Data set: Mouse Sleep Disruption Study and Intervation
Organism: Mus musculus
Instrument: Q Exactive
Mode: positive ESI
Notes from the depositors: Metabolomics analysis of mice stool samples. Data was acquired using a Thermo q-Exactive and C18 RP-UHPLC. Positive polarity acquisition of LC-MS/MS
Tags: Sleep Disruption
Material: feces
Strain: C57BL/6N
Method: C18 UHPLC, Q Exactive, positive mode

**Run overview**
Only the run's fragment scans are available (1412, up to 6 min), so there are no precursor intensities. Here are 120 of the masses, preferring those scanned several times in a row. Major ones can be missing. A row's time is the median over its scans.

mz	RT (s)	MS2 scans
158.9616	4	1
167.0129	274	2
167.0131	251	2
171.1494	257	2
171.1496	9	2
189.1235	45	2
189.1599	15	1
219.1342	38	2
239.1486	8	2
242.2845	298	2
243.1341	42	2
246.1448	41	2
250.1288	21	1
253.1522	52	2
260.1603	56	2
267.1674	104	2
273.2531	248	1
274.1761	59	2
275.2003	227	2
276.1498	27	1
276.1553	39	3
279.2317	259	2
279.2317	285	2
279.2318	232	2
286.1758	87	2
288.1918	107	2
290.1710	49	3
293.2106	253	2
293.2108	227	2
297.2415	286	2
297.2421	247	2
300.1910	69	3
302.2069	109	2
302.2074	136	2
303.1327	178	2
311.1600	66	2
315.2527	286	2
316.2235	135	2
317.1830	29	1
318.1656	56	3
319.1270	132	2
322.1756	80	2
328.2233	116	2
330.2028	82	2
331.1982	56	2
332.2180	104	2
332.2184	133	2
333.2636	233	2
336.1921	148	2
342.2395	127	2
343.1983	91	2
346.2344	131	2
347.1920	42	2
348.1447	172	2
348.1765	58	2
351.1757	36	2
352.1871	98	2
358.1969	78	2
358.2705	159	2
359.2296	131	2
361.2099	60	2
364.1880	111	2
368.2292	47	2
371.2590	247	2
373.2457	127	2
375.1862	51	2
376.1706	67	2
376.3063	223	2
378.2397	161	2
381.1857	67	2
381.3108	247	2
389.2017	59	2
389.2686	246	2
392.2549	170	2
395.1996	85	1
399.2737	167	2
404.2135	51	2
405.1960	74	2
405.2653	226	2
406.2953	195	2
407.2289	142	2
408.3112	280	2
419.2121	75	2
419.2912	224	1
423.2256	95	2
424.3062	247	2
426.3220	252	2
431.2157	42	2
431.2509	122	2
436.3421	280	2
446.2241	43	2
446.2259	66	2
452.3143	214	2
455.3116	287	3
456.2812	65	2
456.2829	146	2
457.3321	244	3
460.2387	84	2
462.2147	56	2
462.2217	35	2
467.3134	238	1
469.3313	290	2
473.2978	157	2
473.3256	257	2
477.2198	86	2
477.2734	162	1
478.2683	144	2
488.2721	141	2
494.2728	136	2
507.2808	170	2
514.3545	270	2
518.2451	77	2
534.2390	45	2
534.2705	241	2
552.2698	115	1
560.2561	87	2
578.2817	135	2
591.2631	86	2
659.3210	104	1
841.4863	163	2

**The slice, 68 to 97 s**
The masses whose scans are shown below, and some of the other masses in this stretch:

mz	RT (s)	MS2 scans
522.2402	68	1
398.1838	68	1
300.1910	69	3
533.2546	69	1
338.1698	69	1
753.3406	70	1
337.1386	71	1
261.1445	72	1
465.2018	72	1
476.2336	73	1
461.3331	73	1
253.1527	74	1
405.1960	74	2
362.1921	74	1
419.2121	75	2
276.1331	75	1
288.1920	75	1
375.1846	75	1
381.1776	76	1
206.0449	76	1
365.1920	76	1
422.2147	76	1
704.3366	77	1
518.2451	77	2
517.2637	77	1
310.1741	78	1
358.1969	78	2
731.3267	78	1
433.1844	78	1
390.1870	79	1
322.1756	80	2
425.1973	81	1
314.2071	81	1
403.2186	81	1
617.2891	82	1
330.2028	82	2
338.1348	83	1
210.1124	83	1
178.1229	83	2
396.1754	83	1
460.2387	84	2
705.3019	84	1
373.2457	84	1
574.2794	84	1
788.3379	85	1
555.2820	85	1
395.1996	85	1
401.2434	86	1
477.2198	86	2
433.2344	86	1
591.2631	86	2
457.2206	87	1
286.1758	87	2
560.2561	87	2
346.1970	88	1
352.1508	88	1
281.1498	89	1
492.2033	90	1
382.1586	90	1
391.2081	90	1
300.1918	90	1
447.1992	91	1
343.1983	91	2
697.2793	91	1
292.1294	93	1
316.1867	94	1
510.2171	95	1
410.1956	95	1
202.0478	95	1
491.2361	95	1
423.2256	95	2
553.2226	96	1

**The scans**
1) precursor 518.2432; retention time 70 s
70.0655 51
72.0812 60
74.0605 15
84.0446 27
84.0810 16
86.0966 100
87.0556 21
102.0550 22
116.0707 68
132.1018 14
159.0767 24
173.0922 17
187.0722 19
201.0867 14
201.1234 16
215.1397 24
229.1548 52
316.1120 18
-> Likely formula C21H35N5O10 ([M+H]+, ion C21H36N5O10+). This scan alone may not settle the call.
Peak assignments: 70.0655 C4H8N+; 72.0812 C4H10N+; 74.0605 C3H8NO+; 84.0446 C4H6NO+; 84.0810 C5H10N+; 86.0966 C5H12N+; 87.0556 C3H7N2O+; 102.0550 C4H8NO2+; 116.0707 C5H10NO2+; 132.1018 C6H14NO2+; 159.0767 C6H11N2O3+; 173.0922 C7H13N2O3+; 187.0722 C7H11N2O4+; 201.0867 C8H13N2O4+; 201.1234 C9H17N2O3+; 215.1397 C10H19N2O3+; 229.1548 C11H21N2O3+

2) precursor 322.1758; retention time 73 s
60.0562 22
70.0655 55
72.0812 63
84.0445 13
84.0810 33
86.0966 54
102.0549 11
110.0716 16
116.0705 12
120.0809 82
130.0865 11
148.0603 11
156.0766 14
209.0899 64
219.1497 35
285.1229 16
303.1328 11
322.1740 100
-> Tentative composition C16H24N3O4+.
Peak assignments: 70.0655 C4H8N+; 72.0812 C4H10N+; 84.0445 C4H6NO+; 84.0810 C5H10N+; 86.0966 C5H12N+; 102.0549 C4H8NO2+; 110.0716 C5H8N3+; 116.0705 C5H10NO2+; 130.0865 C6H12NO2+; 148.0603 C5H10NO4+; 156.0766 C6H10N3O2+; 219.1497 C13H19N2O+; 322.1740 C16H24N3O4+ precursor
Candidates for C16H23N3O4 [M+H]+, with the chance of each: Phe-Val-Gly, CC(C)C(NC(=O)C(N)Cc1ccccc1)C(=O)NCC(=O)O (15%); none of these (85%)

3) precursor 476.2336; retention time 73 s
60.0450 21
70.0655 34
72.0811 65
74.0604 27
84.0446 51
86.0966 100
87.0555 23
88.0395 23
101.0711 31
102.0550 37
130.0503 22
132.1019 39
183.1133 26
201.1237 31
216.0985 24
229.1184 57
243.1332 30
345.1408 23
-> Tentative composition C19H34N5O9+.
Peak assignments: 60.0450 C2H6NO+; 70.0655 C4H8N+; 72.0811 C4H10N+; 74.0604 C3H8NO+; 84.0446 C4H6NO+; 86.0966 C5H12N+; 87.0555 C3H7N2O+; 88.0395 C3H6NO2+; 101.0711 C4H9N2O+; 102.0550 C4H8NO2+; 130.0503 C5H8NO3+; 132.1019 C6H14NO2+; 183.1133 C9H15N2O2+; 201.1237 C9H17N2O3+; 216.0985 C8H14N3O4+; 229.1184 C10H17N2O4+; 243.1332 C11H19N2O4+; 345.1408 C13H21N4O7+

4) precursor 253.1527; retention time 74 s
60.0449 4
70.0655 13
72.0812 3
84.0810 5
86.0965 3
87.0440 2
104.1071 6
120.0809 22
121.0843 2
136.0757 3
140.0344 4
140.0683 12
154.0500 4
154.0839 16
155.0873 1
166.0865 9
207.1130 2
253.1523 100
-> Tentative composition C11H22N2NaO3+.
Peak assignments: 60.0449 C2H6NO+; 70.0655 C4H8N+; 72.0812 C4H10N+; 84.0810 C5H10N+; 86.0965 C5H12N+; 87.0440 C4H7O2+; 104.1071 C5H14NO+; 136.0757 C8H10NO+; 140.0683 C5H11NNaO2+; 154.0839 C6H13NNaO2+ (loss of C5H9NO); 166.0865 C9H12NO2+; 253.1523 C11H22N2NaO3+ precursor

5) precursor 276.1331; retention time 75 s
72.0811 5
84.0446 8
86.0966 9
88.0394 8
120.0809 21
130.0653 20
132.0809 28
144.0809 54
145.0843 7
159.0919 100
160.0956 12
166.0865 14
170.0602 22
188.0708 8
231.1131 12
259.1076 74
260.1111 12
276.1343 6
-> Tentatively tryptophylalanine, CC(NC(=O)C(N)Cc1c[nH]c2ccccc12)C(=O)O or a related isomer (C14H17N3O3, [M+H]+). Class: Carboxylic acids and derivatives.
Peak assignments: 72.0811 C4H10N+; 84.0446 C4H6NO+; 86.0966 C5H12N+; 88.0394 C3H6NO2+; 130.0653 C9H8N+; 132.0809 C9H10N+; 144.0809 C10H10N+; 159.0919 C10H11N2+; 166.0865 C9H12NO2+; 170.0602 C11H8NO+; 188.0708 C11H10NO2+ (loss of C3H8N2O); 231.1131 C13H15N2O2+ (loss of CH3NO); 259.1076 C14H15N2O3+ (loss of NH3); 276.1343 C14H18N3O3+ precursor

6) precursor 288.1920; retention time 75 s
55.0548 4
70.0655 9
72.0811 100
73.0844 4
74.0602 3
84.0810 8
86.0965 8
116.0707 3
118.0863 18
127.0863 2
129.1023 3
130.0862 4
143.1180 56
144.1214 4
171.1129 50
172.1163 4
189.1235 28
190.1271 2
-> Tentatively Val-Ala-Val, CC(NC(=O)C(N)C(C)C)C(=O)NC(C(=O)O)C(C)C or a related isomer (C13H25N3O4, [M+H]+). Class: Polypeptides.
Peak assignments: 70.0655 C4H8N+; 72.0811 C4H10N+; 84.0810 C5H10N+; 86.0965 C5H12N+; 118.0863 C5H12NO2+; 143.1180 C7H15N2O+; 171.1129 C8H15N2O2+; 189.1235 C8H17N2O3+ (loss of C5H9NO)

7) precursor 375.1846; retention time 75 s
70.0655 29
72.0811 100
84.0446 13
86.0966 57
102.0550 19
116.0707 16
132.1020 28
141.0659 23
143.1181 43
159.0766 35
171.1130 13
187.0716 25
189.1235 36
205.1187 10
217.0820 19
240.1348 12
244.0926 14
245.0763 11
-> Likely formula C15H26N4O7 ([M+H]+, ion C15H27N4O7+). Class: Polypeptides. This scan alone may not settle the call.
Peak assignments: 70.0655 C4H8N+; 72.0811 C4H10N+; 84.0446 C4H6NO+; 86.0966 C5H12N+; 102.0550 C4H8NO2+; 116.0707 C5H10NO2+; 132.1020 C6H14NO2+; 141.0659 C6H9N2O2+; 143.1181 C7H15N2O+; 159.0766 C6H11N2O3+; 171.1130 C8H15N2O2+; 187.0716 C7H11N2O4+; 189.1235 C8H17N2O3+; 205.1187 C8H17N2O4+; 217.0820 C8H13N2O5+; 240.1348 C11H18N3O3+; 244.0926 C9H14N3O5+; 245.0763 C9H13N2O6+

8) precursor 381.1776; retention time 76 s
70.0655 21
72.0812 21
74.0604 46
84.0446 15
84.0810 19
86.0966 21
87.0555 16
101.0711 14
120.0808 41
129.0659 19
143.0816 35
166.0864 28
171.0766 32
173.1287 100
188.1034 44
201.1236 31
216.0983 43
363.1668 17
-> Likely Asn-Thr-Phe, CC(O)C(NC(=O)C(N)CC(N)=O)C(=O)NC(Cc1ccccc1)C(=O)O or a close isomer (C17H24N4O6, [M+H]+). Class: Polypeptides.
Peak assignments: 70.0655 C4H8N+; 72.0812 C4H10N+; 74.0604 C3H8NO+; 84.0446 C4H6NO+; 84.0810 C5H10N+; 86.0966 C5H12N+; 87.0555 C3H7N2O+; 101.0711 C4H9N2O+; 129.0659 C5H9N2O2+; 143.0816 C6H11N2O2+; 166.0864 C9H12NO2+; 171.0766 C7H11N2O3+; 173.1287 C8H17N2O2+; 188.1034 C7H14N3O3+; 201.1236 C9H17N2O3+; 216.0983 C8H14N3O4+; 363.1668 C17H23N4O5+ (loss of H2O)

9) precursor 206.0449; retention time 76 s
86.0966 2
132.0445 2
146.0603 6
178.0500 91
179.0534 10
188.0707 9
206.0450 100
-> Likely xanthurenic acid, O=C(O)c1cc(O)c2cccc(O)c2n1 (C10H7NO4, [M+H]+). Class: Quinolines and derivatives.
Peak assignments: 178.0500 C9H8NO3+ (loss of CO); 206.0450 C10H8NO4+ precursor
Candidates for C10H7NO4 [M+H]+, with the chance of each: xanthurenic acid, O=C(O)c1cc(O)c2cccc(O)c2n1 (74%); none of these (26%)

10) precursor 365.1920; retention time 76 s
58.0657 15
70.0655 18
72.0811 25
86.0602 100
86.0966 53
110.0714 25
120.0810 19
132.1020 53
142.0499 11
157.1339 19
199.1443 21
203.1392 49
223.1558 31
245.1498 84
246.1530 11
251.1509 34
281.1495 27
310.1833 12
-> Tentative composition C15H29N2O8+. The call may need more than this one scan.
Peak assignments: 58.0657 C3H8N+; 70.0655 C4H8N+; 72.0811 C4H10N+; 86.0602 C4H8NO+; 86.0966 C5H12N+; 132.1020 C6H14NO2+; 142.0499 C6H8NO3+; 157.1339 C8H17N2O+; 199.1443 C10H19N2O2+; 203.1392 C9H19N2O3+; 223.1558 C10H23O5+; 245.1498 C11H21N2O4+; 251.1509 C11H23O6+; 281.1495 C14H21N2O4+

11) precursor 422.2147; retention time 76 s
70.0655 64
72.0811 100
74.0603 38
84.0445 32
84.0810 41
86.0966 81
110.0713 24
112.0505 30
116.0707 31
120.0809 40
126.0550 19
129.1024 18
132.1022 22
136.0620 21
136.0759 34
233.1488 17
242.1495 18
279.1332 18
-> Tentative composition C17H32N3O9+. This ion alone may not settle the call.
Peak assignments: 70.0655 C4H8N+; 72.0811 C4H10N+; 74.0603 C3H8NO+; 84.0445 C4H6NO+; 84.0810 C5H10N+; 86.0966 C5H12N+; 110.0713 C5H8N3+; 112.0505 C4H6N3O+; 116.0707 C5H10NO2+; 126.0550 C6H8NO2+; 129.1024 C6H13N2O+; 132.1022 C6H14NO2+; 136.0759 C8H10NO+; 233.1488 C10H21N2O4+; 242.1495 C11H20N3O3+; 279.1332 C14H19N2O4+

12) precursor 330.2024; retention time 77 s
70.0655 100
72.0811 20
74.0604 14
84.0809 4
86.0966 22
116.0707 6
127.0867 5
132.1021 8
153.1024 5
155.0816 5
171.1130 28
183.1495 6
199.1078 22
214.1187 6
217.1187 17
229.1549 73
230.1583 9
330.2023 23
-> Likely formula C15H27N3O5 ([M+H]+, ion C15H28N3O5+). Class: Carboxylic acids and derivatives.
Peak assignments: 70.0655 C4H8N+; 72.0811 C4H10N+; 74.0604 C3H8NO+; 84.0809 C5H10N+; 86.0966 C5H12N+; 116.0707 C5H10NO2+; 127.0867 C6H11N2O+; 132.1021 C6H14NO2+; 153.1024 C8H13N2O+; 155.0816 C7H11N2O2+; 171.1130 C8H15N2O2+; 183.1495 C10H19N2O+; 199.1078 C9H15N2O3+; 214.1187 C9H16N3O3+; 217.1187 C9H17N2O4+; 229.1549 C11H21N2O3+; 330.2023 C15H28N3O5+ precursor
Candidates for C15H27N3O5 [M+H]+, with the chance of each: Thr-Pro-Ile, CCC(C)C(NC(=O)C1CCCN1C(=O)C(N)C(C)O)C(=O)O (27%); Thr-Pro-Leu, CC(C)CC(NC(=O)C1CCCN1C(=O)C(N)C(C)O)C(=O)O (15%); none of these (58%)

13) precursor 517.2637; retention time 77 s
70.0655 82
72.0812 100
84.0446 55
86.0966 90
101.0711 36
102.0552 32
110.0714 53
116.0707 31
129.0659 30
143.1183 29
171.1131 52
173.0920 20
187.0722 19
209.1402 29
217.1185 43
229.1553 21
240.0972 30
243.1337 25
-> Tentative composition C21H37N6O9+. The call may need more than this one scan.
Peak assignments: 70.0655 C4H8N+; 72.0812 C4H10N+; 84.0446 C4H6NO+; 86.0966 C5H12N+; 101.0711 C4H9N2O+; 102.0552 C4H8NO2+; 110.0714 C5H8N3+; 116.0707 C5H10NO2+; 129.0659 C5H9N2O2+; 143.1183 C7H15N2O+; 171.1131 C8H15N2O2+; 173.0920 C7H13N2O3+; 209.1402 C10H17N4O+; 229.1553 C11H21N2O3+; 240.0972 C10H14N3O4+

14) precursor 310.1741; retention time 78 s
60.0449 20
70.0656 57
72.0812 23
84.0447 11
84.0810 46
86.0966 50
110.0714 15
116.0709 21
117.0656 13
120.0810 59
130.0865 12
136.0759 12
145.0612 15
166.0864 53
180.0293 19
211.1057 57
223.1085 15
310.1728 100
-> Comes out with scan 6, and together they fit one molecule, C13H25N3O4, as [M+H]+ there and [M+Na]+ here. The ion is then C13H25N3NaO4+.
Peak assignments: 60.0449 C2H6NO+; 70.0656 C4H8N+; 72.0812 C4H10N+; 84.0447 C4H6NO+; 84.0810 C5H10N+; 86.0966 C5H12N+; 110.0714 C5H8N3+; 116.0709 C5H10NO2+; 117.0656 C4H9N2O2+; 130.0865 C6H12NO2+; 136.0759 C8H10NO+; 145.0612 C5H9N2O3+; 166.0864 C9H12NO2+; 211.1057 C8H16N2NaO3+ (loss of C5H9NO); 223.1085 C11H15N2O3+; 310.1728 C13H25N3NaO4+ precursor

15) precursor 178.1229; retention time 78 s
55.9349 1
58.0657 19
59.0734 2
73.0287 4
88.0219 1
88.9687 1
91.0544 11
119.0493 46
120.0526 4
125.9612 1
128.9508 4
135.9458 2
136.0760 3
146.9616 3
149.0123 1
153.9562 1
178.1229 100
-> Tentatively trimethyl(phenacyl)azanium, C[N+](C)(C)CC(=O)c1ccccc1 or a related isomer (C11H16NO, [M]+).
Peak assignments: 58.0657 C3H8N+; 91.0544 C7H7+ (loss of C4H9NO); 119.0493 C8H7O+ (loss of C3H9N); 136.0760 C8H10NO+ (loss of C3H6); 178.1229 C11H16NO+ precursor
Candidates for C11H16NO [M]+, with the chance of each: trimethyl(phenacyl)azanium, C[N+](C)(C)CC(=O)c1ccccc1 (45%); none of these (55%)

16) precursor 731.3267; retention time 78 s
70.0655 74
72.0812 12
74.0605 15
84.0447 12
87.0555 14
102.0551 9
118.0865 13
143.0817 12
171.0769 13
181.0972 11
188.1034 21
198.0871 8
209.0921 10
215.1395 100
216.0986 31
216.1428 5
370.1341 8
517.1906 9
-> Likely formula C29H46N8O14 ([M+H]+, ion C29H47N8O14+).
Peak assignments: 70.0655 C4H8N+; 72.0812 C4H10N+; 74.0605 C3H8NO+; 84.0447 C4H6NO+; 87.0555 C3H7N2O+; 102.0551 C4H8NO2+; 118.0865 C5H12NO2+; 143.0817 C6H11N2O2+; 171.0769 C7H11N2O3+; 181.0972 C9H13N2O2+; 188.1034 C7H14N3O3+; 198.0871 C8H12N3O3+; 209.0921 C10H13N2O3+; 215.1395 C10H19N2O3+

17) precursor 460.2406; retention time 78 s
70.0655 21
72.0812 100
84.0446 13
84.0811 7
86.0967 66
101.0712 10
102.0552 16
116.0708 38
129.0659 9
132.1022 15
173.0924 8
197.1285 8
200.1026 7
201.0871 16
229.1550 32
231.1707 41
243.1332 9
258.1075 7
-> Likely formula C19H33N5O8 ([M+H]+, ion C19H34N5O8+). This scan alone may not settle the call.
Peak assignments: 70.0655 C4H8N+; 72.0812 C4H10N+; 84.0446 C4H6NO+; 84.0811 C5H10N+; 86.0967 C5H12N+; 101.0712 C4H9N2O+; 102.0552 C4H8NO2+; 116.0708 C5H10NO2+; 129.0659 C5H9N2O2+; 132.1022 C6H14NO2+; 173.0924 C7H13N2O3+; 197.1285 C10H17N2O2+; 200.1026 C8H14N3O3+; 201.0871 C8H13N2O4+; 229.1550 C11H21N2O3+; 231.1707 C11H23N2O3+; 243.1332 C11H19N2O4+; 258.1075 C10H16N3O5+

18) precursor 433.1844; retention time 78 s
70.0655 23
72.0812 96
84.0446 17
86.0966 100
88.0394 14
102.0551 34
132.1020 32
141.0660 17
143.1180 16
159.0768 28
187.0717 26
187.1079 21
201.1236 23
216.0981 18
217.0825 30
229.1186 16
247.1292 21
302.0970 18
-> By mass alone: 102.0551 C4H8NO2+, 88.0394 C3H6NO2+, 86.0966 C5H12N+, 84.0446 C4H6NO+, 72.0812 C4H10N+, 70.0655 C4H8N+. Possible markers: 86.0966 (leucine or isoleucine immonium), 84.0446 (glutamate or glutamine fragment), 70.0655 (proline immonium).

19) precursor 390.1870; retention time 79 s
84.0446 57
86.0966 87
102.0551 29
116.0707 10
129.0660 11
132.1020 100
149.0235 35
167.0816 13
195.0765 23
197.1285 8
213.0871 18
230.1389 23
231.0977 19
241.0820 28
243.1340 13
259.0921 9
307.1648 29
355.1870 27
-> Tentatively Glu-Glu-Leu, CC(C)CC(NC(=O)C(CCC(=O)O)NC(=O)C(N)CCC(=O)O)C(=O)O or a related isomer (C16H27N3O8, [M+H]+). Class: Polypeptides. This scan alone may not settle the call.
Peak assignments: 84.0446 C4H6NO+; 86.0966 C5H12N+; 102.0551 C4H8NO2+; 116.0707 C5H10NO2+; 129.0660 C5H9N2O2+; 132.1020 C6H14NO2+; 149.0235 C8H5O3+; 167.0816 C8H11N2O2+; 195.0765 C9H11N2O3+; 197.1285 C10H17N2O2+; 213.0871 C9H13N2O4+; 230.1389 C11H20NO4+; 231.0977 C9H15N2O5+; 241.0820 C10H13N2O5+; 243.1340 C11H19N2O4+; 259.0921 C10H15N2O6+
Candidates for C16H27N3O8 [M+H]+, with the chance of each: Glu-Glu-Leu, CC(C)CC(NC(=O)C(CCC(=O)O)NC(=O)C(N)CCC(=O)O)C(=O)O (28%); Glu-Glu-Ile, CCC(C)C(NC(=O)C(CCC(=O)O)NC(=O)C(N)CCC(=O)O)C(=O)O (8%); none of these (64%)

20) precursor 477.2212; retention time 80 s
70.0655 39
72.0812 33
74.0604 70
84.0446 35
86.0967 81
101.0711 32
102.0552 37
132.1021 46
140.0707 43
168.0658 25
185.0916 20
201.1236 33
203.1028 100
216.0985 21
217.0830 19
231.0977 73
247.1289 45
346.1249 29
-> Likely formula C19H32N4O10 ([M+H]+, ion C19H33N4O10+).
Peak assignments: 70.0655 C4H8N+; 72.0812 C4H10N+; 74.0604 C3H8NO+; 84.0446 C4H6NO+; 86.0967 C5H12N+; 101.0711 C4H9N2O+; 102.0552 C4H8NO2+; 132.1021 C6H14NO2+; 140.0707 C7H10NO2+; 168.0658 C8H10NO3+; 185.0916 C8H13N2O3+; 201.1236 C9H17N2O3+; 203.1028 C8H15N2O4+; 216.0985 C8H14N3O4+; 217.0830 C8H13N2O5+; 231.0977 C9H15N2O5+; 247.1289 C10H19N2O5+; 346.1249 C13H20N3O8+

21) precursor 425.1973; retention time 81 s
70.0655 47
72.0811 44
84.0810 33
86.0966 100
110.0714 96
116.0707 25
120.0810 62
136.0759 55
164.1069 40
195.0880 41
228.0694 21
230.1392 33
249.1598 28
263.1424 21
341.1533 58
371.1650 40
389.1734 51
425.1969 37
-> Likely formula C17H30N4O7 ([M+Na]+, ion C17H30N4NaO7+). This ion alone may not settle the call.
Peak assignments: 70.0655 C4H8N+; 72.0811 C4H10N+; 84.0810 C5H10N+; 86.0966 C5H12N+; 110.0714 C5H8N3+; 116.0707 C5H10NO2+; 136.0759 C8H10NO+; 164.1069 C10H14NO+; 230.1392 C11H20NO4+; 249.1598 C14H21N2O2+; 425.1969 C17H30N4NaO7+ precursor

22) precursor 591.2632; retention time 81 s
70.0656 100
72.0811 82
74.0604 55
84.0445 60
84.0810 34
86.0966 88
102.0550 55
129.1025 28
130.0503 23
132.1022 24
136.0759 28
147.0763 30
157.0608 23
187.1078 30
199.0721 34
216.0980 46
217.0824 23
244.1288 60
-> By mass alone: 147.0763 C5H11N2O3+, 130.0503 C5H8NO3+, 102.0550 C4H8NO2+, 86.0966 C5H12N+, 84.0810 C5H10N+, 84.0445 C4H6NO+, 74.0604 C3H8NO+, 72.0811 C4H10N+, 70.0656 C4H8N+. Possible markers: 86.0966 (leucine or isoleucine immonium), 84.0810 (lysine or pipecolate immonium), 84.0445 (glutamate or glutamine fragment).

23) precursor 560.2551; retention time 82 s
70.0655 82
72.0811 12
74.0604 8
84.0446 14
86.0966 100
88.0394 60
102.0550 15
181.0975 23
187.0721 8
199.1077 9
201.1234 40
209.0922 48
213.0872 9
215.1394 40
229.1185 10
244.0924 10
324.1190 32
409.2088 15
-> Likely formula C23H37N5O11 ([M+H]+, ion C23H38N5O11+).
Peak assignments: 70.0655 C4H8N+; 72.0811 C4H10N+; 74.0604 C3H8NO+; 84.0446 C4H6NO+; 86.0966 C5H12N+; 88.0394 C3H6NO2+; 102.0550 C4H8NO2+; 181.0975 C9H13N2O2+; 187.0721 C7H11N2O4+; 199.1077 C9H15N2O3+; 201.1234 C9H17N2O3+; 209.0922 C10H13N2O3+; 213.0872 C9H13N2O4+; 215.1394 C10H19N2O3+; 229.1185 C10H17N2O4+; 244.0924 C9H14N3O5+; 324.1190 C14H18N3O6+

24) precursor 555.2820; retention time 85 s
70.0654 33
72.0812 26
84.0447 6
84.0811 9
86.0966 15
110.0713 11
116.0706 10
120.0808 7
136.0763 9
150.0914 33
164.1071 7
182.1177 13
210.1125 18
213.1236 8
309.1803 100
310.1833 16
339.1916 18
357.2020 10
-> By mass alone: 116.0706 C5H10NO2+, 86.0966 C5H12N+, 84.0811 C5H10N+, 84.0447 C4H6NO+, 72.0812 C4H10N+, 70.0654 C4H8N+. Possible markers: 86.0966 (leucine or isoleucine immonium), 70.0654 (proline immonium).

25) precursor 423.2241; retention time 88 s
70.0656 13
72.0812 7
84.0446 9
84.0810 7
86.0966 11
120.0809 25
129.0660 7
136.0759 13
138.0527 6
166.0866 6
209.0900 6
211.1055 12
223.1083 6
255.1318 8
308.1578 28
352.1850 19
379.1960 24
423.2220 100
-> By mass alone: 86.0966 C5H12N+, 84.0810 C5H10N+, 84.0446 C4H6NO+, 72.0812 C4H10N+, 70.0656 C4H8N+. Possible markers: 86.0966 (leucine or isoleucine immonium), 84.0810 (lysine or pipecolate immonium), 84.0446 (glutamate or glutamine fragment).

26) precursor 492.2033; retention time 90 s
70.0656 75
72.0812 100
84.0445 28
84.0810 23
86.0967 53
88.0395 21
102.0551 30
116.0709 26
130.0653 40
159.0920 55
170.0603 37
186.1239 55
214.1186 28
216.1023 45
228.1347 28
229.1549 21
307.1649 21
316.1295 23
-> By mass alone: 130.0653 C9H8N+, 116.0709 C5H10NO2+, 102.0551 C4H8NO2+, 88.0395 C3H6NO2+, 86.0967 C5H12N+, 84.0810 C5H10N+, 84.0445 C4H6NO+, 72.0812 C4H10N+, 70.0656 C4H8N+. Possible markers: 130.0653 (indole methylene), 86.0967 (leucine or isoleucine immonium), 84.0810 (lysine or pipecolate immonium).

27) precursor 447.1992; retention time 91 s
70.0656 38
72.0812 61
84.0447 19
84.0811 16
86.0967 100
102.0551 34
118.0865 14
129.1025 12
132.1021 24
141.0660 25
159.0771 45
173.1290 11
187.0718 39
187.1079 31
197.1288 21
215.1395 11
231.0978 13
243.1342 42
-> Tentative composition C19H31N2O10+. The call may need more than this one scan.
Peak assignments: 70.0656 C4H8N+; 72.0812 C4H10N+; 84.0447 C4H6NO+; 84.0811 C5H10N+; 86.0967 C5H12N+; 102.0551 C4H8NO2+; 118.0865 C5H12NO2+; 129.1025 C6H13N2O+; 132.1021 C6H14NO2+; 141.0660 C6H9N2O2+; 159.0771 C6H11N2O3+; 173.1290 C8H17N2O2+; 187.0718 C7H11N2O4+; 187.1079 C8H15N2O3+; 197.1288 C10H17N2O2+; 215.1395 C10H19N2O3+; 231.0978 C9H15N2O5+; 243.1342 C11H19N2O4+

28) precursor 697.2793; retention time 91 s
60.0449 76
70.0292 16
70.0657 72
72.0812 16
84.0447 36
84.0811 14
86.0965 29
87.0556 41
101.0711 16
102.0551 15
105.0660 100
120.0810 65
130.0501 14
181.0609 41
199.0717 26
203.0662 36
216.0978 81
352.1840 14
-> Tentative formulas, best first: C27H45N4O17+, score 0.08. By mass alone: 130.0501 C5H8NO3+, 102.0551 C4H8NO2+, 101.0711 C4H9N2O+, 87.0556 C3H7N2O+, 86.0965 C5H12N+, 84.0811 C5H10N+, 84.0447 C4H6NO+, 72.0812 C4H10N+, 70.0657 C4H8N+, 70.0292 C3H4NO+, 60.0449 C2H6NO+. Possible markers: 86.0965 (leucine or isoleucine immonium), 84.0447 (glutamate or glutamine fragment), 70.0657 (proline immonium).

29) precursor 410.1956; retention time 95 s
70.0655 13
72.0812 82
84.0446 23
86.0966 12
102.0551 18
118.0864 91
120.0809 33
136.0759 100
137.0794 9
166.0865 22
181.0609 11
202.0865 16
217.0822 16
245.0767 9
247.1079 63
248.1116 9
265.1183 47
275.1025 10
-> Likely formula C19H27N3O7 ([M+H]+, ion C19H28N3O7+). This scan alone may not settle the call.
Peak assignments: 70.0655 C4H8N+; 72.0812 C4H10N+; 84.0446 C4H6NO+; 86.0966 C5H12N+; 102.0551 C4H8NO2+; 118.0864 C5H12NO2+; 136.0759 C8H10NO+; 166.0865 C9H12NO2+; 181.0609 C8H9N2O3+; 202.0865 C12H12NO2+; 217.0822 C8H13N2O5+; 245.0767 C9H13N2O6+; 247.1079 C13H15N2O3+; 265.1183 C13H17N2O4+; 275.1025 C14H15N2O4+
Candidates for C19H27N3O7 [M+H]+, with the chance of each: Val-Glu-Tyr, CC(C)C(N)C(=O)NC(CCC(=O)O)C(=O)NC(Cc1ccc(O)cc1)C(=O)O (11%); Glu-Val-Tyr, CC(C)C(NC(=O)C(N)CCC(=O)O)C(=O)NC(Cc1ccc(O)cc1)C(=O)O (6%); none of these (83%)

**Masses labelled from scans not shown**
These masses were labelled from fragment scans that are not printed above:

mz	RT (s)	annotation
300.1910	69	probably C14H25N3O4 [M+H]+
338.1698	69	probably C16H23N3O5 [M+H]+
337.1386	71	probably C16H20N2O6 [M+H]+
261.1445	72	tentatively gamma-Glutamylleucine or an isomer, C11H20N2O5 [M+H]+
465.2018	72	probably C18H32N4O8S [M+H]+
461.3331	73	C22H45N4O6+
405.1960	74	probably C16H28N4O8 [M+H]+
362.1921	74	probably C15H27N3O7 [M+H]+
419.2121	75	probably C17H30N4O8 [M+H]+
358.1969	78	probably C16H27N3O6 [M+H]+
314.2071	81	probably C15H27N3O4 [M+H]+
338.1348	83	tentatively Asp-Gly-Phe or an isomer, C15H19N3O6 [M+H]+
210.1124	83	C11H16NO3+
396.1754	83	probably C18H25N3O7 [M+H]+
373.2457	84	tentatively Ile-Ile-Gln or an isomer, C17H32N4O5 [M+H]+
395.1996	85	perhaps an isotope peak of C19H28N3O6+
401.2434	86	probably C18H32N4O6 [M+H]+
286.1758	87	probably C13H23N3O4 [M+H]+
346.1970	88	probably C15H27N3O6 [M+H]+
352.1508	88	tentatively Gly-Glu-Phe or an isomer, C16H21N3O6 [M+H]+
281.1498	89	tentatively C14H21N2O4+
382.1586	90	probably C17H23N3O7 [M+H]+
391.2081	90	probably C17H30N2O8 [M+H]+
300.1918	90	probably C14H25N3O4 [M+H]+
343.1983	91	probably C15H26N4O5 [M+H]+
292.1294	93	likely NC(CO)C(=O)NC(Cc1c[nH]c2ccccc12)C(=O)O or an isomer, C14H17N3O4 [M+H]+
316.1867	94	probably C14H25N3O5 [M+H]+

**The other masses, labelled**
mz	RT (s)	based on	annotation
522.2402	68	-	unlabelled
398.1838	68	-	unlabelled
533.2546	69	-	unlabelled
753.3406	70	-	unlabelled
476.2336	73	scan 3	tentatively C19H34N5O9+
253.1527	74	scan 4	tentatively C11H22N2NaO3+
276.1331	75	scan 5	tentatively tryptophylalanine or an isomer, C14H17N3O3 [M+H]+
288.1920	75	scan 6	tentatively Val-Ala-Val or an isomer, C13H25N3O4 [M+H]+
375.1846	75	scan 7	probably C15H26N4O7 [M+H]+
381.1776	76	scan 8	likely Asn-Thr-Phe or an isomer, C17H24N4O6 [M+H]+
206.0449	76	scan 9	likely xanthurenic acid, C10H7NO4 [M+H]+
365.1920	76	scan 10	tentatively C15H29N2O8+
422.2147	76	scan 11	tentatively C17H32N3O9+
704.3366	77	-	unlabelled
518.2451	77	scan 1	probably C21H35N5O10 [M+H]+
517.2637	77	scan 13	tentatively C21H37N6O9+
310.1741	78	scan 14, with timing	probably [M+Na]+ of the molecule that gives 288.1920 (tentatively Val-Ala-Val or an isomer)
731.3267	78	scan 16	probably C29H46N8O14 [M+H]+
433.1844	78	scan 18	unlabelled
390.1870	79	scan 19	tentatively Glu-Glu-Leu or an isomer, C16H27N3O8 [M+H]+
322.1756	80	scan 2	tentatively C16H24N3O4+
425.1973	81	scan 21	probably C17H30N4O7 [M+Na]+
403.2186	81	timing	probably [M+H]+ of the molecule that gives 425.1973 (C17H30N4O7)
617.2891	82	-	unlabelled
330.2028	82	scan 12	probably C15H27N3O5 [M+H]+
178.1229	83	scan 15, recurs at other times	tentatively trimethyl(phenacyl)azanium or an isomer, C11H16NO [M]+ (perhaps background, or a peak's tail)
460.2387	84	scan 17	probably C19H33N5O8 [M+H]+
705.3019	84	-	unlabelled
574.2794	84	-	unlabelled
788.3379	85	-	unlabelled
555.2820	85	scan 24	unlabelled
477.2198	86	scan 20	probably C19H32N4O10 [M+H]+
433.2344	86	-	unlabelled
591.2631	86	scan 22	unlabelled
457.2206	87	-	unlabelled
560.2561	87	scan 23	probably C23H37N5O11 [M+H]+
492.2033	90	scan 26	unlabelled
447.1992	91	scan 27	tentatively C19H31N2O10+
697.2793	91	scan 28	unlabelled
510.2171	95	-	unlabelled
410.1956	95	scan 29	probably C19H27N3O7 [M+H]+
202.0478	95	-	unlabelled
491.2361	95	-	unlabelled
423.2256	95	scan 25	unlabelled
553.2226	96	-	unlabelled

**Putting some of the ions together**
- At 75 s, 2 masses probably come from one molecule, tentatively Val-Ala-Val or an isomer (C13H25N3O4): 288.1920 [M+H]+ and 310.1741 [M+Na]+.
- At 81 s, 2 masses probably come from one molecule, C17H30N4O7: 425.1973 [M+Na]+ and 403.2186 [M+H]+.